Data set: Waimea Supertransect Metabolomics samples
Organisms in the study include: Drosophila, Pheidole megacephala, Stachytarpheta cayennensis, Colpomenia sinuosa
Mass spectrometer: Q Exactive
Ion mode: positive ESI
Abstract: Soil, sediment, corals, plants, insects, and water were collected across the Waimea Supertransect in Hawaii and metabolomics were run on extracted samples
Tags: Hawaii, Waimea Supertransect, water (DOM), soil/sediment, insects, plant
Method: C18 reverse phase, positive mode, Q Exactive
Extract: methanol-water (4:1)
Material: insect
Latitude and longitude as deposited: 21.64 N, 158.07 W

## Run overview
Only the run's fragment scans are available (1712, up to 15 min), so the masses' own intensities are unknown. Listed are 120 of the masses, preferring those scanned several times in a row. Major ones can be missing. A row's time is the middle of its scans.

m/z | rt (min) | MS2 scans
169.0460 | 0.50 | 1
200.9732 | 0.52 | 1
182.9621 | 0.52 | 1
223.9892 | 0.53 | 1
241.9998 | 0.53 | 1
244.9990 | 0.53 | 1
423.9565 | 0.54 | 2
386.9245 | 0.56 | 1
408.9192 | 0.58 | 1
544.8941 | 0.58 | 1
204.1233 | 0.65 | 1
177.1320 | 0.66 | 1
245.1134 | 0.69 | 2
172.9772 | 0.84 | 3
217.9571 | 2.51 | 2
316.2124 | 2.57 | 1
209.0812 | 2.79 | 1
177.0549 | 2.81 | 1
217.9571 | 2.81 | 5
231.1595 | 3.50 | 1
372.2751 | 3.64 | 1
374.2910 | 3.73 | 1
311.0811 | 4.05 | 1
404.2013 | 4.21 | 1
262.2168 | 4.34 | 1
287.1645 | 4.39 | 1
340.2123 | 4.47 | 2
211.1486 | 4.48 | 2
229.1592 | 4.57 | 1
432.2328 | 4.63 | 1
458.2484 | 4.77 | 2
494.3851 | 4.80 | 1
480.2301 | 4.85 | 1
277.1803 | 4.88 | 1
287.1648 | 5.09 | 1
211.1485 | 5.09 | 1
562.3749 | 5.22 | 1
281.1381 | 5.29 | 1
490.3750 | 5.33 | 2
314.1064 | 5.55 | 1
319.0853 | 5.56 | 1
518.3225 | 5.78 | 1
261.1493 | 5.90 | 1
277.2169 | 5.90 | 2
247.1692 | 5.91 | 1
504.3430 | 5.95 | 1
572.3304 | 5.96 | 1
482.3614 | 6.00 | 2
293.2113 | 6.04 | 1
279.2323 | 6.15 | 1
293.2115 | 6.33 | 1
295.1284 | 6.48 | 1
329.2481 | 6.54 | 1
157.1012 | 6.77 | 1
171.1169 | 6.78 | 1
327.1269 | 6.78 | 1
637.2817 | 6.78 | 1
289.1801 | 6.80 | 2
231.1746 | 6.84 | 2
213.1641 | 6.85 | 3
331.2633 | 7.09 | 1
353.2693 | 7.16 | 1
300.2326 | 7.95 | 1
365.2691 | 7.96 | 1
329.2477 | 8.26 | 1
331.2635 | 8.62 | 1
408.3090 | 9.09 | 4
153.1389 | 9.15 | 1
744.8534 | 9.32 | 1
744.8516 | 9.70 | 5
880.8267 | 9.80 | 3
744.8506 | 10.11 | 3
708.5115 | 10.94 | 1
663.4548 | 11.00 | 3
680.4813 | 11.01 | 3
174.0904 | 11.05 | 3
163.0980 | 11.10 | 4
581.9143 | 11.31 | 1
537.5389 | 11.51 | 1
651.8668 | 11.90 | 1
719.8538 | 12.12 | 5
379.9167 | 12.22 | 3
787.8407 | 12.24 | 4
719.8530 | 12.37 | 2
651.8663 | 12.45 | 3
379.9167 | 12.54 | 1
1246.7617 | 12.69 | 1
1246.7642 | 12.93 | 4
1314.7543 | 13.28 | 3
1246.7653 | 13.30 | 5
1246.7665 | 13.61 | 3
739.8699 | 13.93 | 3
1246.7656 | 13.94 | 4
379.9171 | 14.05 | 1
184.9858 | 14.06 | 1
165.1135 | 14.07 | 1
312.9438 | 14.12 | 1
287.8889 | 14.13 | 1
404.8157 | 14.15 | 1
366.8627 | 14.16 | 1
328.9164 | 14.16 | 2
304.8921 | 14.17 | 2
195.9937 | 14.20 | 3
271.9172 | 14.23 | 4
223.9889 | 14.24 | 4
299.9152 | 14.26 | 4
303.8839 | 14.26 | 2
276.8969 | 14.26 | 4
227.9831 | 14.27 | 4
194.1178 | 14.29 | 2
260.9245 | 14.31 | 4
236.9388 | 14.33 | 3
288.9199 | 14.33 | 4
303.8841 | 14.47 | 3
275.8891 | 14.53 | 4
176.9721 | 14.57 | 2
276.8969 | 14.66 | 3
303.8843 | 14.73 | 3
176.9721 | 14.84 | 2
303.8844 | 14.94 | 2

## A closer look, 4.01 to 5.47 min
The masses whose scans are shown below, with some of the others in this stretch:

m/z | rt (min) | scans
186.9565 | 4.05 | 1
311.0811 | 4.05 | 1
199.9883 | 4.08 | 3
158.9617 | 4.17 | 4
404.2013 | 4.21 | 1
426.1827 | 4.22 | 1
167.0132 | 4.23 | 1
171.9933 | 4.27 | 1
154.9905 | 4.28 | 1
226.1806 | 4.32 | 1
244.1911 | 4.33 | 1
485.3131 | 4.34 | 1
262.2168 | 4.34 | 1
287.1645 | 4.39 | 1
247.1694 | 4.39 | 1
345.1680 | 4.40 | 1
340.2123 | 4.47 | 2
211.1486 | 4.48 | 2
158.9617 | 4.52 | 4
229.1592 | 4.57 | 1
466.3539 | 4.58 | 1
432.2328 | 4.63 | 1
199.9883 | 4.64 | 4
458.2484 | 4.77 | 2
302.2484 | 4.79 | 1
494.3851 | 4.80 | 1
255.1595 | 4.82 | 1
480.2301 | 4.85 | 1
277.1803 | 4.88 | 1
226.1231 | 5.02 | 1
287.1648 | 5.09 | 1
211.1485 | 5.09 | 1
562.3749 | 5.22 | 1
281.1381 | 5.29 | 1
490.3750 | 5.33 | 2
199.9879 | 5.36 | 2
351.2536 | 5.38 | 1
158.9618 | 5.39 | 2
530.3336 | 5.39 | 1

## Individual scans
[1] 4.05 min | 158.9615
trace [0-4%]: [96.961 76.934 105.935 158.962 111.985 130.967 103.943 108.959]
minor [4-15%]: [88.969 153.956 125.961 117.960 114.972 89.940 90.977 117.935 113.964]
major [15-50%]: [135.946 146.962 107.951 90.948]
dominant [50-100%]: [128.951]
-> Likely salt cluster ion.

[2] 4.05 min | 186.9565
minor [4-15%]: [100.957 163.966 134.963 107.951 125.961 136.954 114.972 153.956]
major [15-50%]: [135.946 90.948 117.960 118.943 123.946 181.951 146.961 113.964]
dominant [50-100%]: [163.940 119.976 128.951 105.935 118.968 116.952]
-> Likely inorganic or metal-containing ion.

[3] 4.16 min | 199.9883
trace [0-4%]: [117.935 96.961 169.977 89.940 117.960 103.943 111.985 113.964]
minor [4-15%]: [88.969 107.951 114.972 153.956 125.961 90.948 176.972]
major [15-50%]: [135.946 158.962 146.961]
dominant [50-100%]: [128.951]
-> Likely inorganic or metal-containing ion.

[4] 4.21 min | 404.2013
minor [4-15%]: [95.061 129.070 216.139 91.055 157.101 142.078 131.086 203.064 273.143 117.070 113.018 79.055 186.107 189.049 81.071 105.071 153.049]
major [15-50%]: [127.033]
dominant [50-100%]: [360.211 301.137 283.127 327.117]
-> Formula candidates: C21H30N3O3S+, score 0.28. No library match.

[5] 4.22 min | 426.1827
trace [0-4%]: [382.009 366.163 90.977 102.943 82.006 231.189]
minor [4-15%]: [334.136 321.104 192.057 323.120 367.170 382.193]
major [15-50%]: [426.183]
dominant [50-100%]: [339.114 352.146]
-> Best ion formula, uncertain: C19H30NaO9+. What was isolated is the M+1 isotope of that ion.

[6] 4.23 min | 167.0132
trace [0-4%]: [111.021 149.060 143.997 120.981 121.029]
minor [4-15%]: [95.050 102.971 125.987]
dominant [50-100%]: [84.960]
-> Likely inorganic or metal-containing ion.

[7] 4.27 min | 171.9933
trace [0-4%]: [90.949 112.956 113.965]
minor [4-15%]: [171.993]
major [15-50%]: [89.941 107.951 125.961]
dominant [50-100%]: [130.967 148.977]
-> Likely inorganic or metal-containing ion.

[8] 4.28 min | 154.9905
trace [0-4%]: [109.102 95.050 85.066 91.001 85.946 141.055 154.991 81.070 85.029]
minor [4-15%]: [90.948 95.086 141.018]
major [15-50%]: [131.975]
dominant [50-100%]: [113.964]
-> Probably not a sample metabolite as such: iron adduct ion, FeC4H7N2O+.

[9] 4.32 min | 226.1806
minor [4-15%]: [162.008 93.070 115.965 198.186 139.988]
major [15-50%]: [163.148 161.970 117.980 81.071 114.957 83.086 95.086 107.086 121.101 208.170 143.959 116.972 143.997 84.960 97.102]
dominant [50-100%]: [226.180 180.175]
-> Best ion formula, uncertain: C13H24NO2+.
Structure candidates for C13H25NO3 [M+H-H2O]+, most likely first:
  11% 13-amino-13-oxotridecanoic acid, NC(=O)CCCCCCCCCCCC(=O)O (in silico)
  89% not listed
Fragment ions:
  81.071 = C6H9+
  83.086 = C6H11+
  93.070 = C7H9+
  95.086 = C7H11+
  97.102 = C7H13+
  107.086 = C8H11+
  121.101 = C9H13+
  163.148 = C12H19+ loss of CH5NO2
  180.175 = C12H22N+ loss of CH2O2
  198.186 = C12H24NO+ loss of CO
  208.170 = C13H22NO+ loss of H2O
  226.180 = C13H24NO2+ precursor

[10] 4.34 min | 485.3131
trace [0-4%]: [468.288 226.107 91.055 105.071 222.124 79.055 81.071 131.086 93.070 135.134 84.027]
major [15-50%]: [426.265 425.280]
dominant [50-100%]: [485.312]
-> Best ion formula, uncertain: C27H41N4O4+.
Fragment ions:
  79.055 = C6H7+
  81.071 = C6H9+
  91.055 = C7H7+
  93.070 = C7H9+
  105.071 = C8H9+
  131.086 = C10H11+
  222.124 = C11H16N3O2+
  226.107 = C11H16NO4+
  426.265 = C26H36NO4+ loss of CH5N3
  468.288 = C27H38N3O4+ loss of NH3
  485.312 = C27H41N4O4+ precursor

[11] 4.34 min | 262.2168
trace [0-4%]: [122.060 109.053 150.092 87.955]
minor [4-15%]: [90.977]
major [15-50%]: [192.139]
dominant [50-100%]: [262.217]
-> Best ion formula, uncertain: C17H28NO+.
Fragment ions:
  122.060 = C7H8NO+
  192.139 = C12H18NO+ loss of C5H10
  262.217 = C17H28NO+ precursor

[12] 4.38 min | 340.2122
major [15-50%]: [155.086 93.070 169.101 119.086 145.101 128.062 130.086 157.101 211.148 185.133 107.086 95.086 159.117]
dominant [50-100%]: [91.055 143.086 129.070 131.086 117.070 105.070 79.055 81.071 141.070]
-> Composition C18H30NO5+; not identified further.
Fragment ions:
  79.055 = C6H7+
  81.071 = C6H9+
  91.055 = C7H7+
  93.070 = C7H9+
  95.086 = C7H11+
  105.070 = C8H9+
  107.086 = C8H11+
  117.070 = C9H9+
  119.086 = C9H11+
  128.062 = C10H8+•
  129.070 = C10H9+
  131.086 = C10H11+
  141.070 = C11H9+
  143.086 = C11H11+
  145.101 = C11H13+
  155.086 = C12H11+
  157.101 = C12H13+
  159.117 = C12H15+
  169.101 = C13H13+
  185.133 = C14H17+
  211.148 = C16H19+

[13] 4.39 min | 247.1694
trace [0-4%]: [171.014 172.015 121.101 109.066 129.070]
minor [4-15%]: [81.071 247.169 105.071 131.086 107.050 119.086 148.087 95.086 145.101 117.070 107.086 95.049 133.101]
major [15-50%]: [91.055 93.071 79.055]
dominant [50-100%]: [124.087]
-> Composition C16H23O2+; not identified further.

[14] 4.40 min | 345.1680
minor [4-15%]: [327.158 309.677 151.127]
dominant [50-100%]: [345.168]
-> Likely formula C18H26O5 ([M+Na]+, ion C18H26NaO5+).
Structure candidates for C18H26O5 [M+Na]+, most likely first:
  44% Zeranol, CC1CCCC(O)CCCCCc2cc(O)cc(O)c2C(=O)O1
  56% not listed
Fragment ions:
  327.158 = C18H24NaO4+ loss of H2O
  345.168 = C18H26NaO5+ precursor

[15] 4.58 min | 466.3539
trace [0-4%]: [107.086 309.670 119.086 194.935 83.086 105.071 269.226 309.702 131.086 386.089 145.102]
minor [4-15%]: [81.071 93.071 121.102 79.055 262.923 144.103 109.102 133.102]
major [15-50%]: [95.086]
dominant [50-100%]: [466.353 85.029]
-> Level 3: CAR 20:3;O | C27H47NO5 | [M+H]+.
Fragment ions:
  79.055 = C6H7+
  81.071 = C6H9+
  83.086 = C6H11+
  85.029 = C4H5O2+
  93.071 = C7H9+
  95.086 = C7H11+
  105.071 = C8H9+
  107.086 = C8H11+
  109.102 = C8H13+
  119.086 = C9H11+
  121.102 = C9H13+
  131.086 = C10H11+
  133.102 = C10H13+
  144.103 = C7H14NO2+
  466.353 = C27H48NO5+ precursor

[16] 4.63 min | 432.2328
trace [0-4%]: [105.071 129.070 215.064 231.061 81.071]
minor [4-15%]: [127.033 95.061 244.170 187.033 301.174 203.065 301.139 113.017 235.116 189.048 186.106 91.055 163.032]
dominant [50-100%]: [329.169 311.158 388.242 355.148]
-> Best ion formula, uncertain: C23H34N3O3S+. This scan alone may not settle the call.
Fragment ions:
  91.055 = C7H7+
  95.061 = C5H7N2+
  113.017 = C4H5N2S+
  127.033 = C5H7N2S+
  163.032 = C8H7N2S+
  186.106 = C8H16N3S+
  187.033 = C10H7N2S+
  189.048 = C10H9N2S+
  203.065 = C11H11N2S+
  235.116 = C14H19OS+
  244.170 = C16H22NO+
  301.139 = C17H21N2OS+
  301.174 = C18H25N2S+
  311.158 = C19H23N2S+
  329.169 = C19H25N2OS+
  355.148 = C20H23N2O2S+
  388.242 = C22H34N3OS+ loss of CO2

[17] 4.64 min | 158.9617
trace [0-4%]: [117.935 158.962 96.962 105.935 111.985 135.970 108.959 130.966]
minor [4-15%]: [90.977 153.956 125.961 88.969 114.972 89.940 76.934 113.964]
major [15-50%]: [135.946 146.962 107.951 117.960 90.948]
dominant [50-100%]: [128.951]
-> Likely salt cluster ion.

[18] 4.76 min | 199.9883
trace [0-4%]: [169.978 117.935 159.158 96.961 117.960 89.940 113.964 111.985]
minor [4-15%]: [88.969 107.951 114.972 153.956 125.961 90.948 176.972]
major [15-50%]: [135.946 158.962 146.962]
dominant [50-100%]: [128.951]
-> Likely inorganic or metal-containing ion.

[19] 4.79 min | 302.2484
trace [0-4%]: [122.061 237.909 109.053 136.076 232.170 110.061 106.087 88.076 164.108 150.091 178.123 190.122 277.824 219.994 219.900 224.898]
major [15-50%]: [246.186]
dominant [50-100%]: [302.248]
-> Best ion formula, uncertain: C20H32NO+.
Fragment ions:
  122.061 = C7H8NO+
  136.076 = C8H10NO+
  246.186 = C16H24NO+ loss of C4H8
  302.248 = C20H32NO+ precursor

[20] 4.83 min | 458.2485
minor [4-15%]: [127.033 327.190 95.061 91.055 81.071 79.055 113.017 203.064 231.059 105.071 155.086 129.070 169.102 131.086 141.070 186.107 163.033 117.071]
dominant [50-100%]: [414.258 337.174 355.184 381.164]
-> Formula candidates: C25H36N3O3S+, score 0.27. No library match.

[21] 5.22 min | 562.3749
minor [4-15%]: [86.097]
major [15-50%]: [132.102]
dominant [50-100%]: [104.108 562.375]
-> Tentatively LDGCC 22:6, CCC=CCC=CCC=CCC=CCC=CCC=CCCC(=O)OCC(O)COC(OCC[N+](C)(C)C)C(=O)[O-] or a related isomer (C32H51NO7, [M+H]+). Class: Glycerolipids.
Fragment ions:
  86.097 = C5H12N+
  104.108 = C5H14NO+
  132.102 = C6H14NO2+
  562.375 = C32H52NO7+ precursor

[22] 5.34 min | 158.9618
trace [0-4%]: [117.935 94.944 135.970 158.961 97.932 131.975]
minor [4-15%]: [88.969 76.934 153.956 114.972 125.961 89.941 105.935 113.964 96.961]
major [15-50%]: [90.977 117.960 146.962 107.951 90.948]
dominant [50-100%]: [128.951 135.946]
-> Likely salt cluster ion.

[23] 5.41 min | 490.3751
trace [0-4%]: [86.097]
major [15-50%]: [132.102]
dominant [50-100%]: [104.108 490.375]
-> [M+H]+ of C26H51NO7; probably LDGCC 16:0, CCCCCCCCCCCCCCCC(=O)OCC(O)COC(OCC[N+](C)(C)C)C(=O)[O-] or a near isomer.
Fragment ions:
  104.108 = C5H14NO+
  132.102 = C6H14NO2+
  490.375 = C26H52NO7+ precursor

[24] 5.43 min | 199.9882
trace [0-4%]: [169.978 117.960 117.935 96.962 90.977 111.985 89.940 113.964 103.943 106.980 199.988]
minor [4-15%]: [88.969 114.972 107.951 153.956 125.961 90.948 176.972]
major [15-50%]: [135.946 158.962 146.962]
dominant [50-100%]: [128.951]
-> Likely inorganic or metal-containing ion.

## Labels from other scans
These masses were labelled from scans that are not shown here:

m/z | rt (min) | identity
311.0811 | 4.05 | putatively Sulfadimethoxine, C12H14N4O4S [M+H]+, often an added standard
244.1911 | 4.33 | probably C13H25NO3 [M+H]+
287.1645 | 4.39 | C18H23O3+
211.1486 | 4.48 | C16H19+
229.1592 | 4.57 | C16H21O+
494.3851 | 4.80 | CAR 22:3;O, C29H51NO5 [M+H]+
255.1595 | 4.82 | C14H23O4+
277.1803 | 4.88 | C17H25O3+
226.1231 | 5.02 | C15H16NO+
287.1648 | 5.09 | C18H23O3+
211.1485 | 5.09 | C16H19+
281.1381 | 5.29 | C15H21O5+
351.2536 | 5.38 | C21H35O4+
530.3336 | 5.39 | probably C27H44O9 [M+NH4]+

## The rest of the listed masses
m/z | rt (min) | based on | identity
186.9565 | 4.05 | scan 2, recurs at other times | probably an inorganic or metal-containing ion (perhaps background, or a peak's tail)
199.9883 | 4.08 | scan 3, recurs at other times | probably an inorganic or metal-containing ion (perhaps background, or a peak's tail)
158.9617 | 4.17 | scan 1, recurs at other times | probably a salt cluster ion (perhaps background, or a peak's tail)
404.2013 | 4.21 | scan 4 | unassigned
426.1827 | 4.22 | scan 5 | perhaps an isotope peak of C19H30NaO9+
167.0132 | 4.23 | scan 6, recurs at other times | probably an inorganic or metal-containing ion (perhaps background, or a peak's tail)
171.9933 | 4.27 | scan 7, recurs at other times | probably an inorganic or metal-containing ion (perhaps background, or a peak's tail)
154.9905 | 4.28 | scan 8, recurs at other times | probably an iron adduct ion (perhaps background, or a peak's tail)
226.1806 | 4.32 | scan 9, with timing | probably [M+H-H2O]+ of the molecule that gives 244.1911 (C13H25NO3)
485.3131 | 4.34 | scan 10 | tentatively C27H41N4O4+
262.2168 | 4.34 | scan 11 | tentatively C17H28NO+
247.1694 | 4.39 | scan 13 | probably C16H23O2+
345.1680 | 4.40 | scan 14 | probably C18H26O5 [M+Na]+
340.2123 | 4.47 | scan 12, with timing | probably [M+NH4]+ of the molecule that gives 345.1680 (C18H26O5)
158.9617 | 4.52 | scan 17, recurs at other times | probably a salt cluster ion (perhaps background, or a peak's tail)
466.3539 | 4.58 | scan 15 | CAR 20:3;O, C27H47NO5 [M+H]+
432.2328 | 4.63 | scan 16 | tentatively C23H34N3O3S+
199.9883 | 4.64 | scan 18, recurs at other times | probably an inorganic or metal-containing ion (perhaps background, or a peak's tail)
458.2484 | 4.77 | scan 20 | unassigned
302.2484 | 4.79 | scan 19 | tentatively C20H32NO+
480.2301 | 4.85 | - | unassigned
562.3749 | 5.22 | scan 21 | tentatively LDGCC 22:6 or an isomer, C32H51NO7 [M+H]+
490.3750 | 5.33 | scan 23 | likely LDGCC 16:0 or an isomer, C26H51NO7 [M+H]+
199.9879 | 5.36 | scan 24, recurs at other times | probably an inorganic or metal-containing ion (perhaps background, or a peak's tail)
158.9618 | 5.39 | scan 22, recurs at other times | probably a salt cluster ion (perhaps background, or a peak's tail)

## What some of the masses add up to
- At 4.33 min, 2 masses probably come from one molecule, C13H25NO3: 244.1911 [M+H]+ and 226.1806 [M+H-H2O]+.
- At 4.40 min, 2 masses probably come from one molecule, C18H26O5: 345.1680 [M+Na]+ and 340.2123 [M+NH4]+.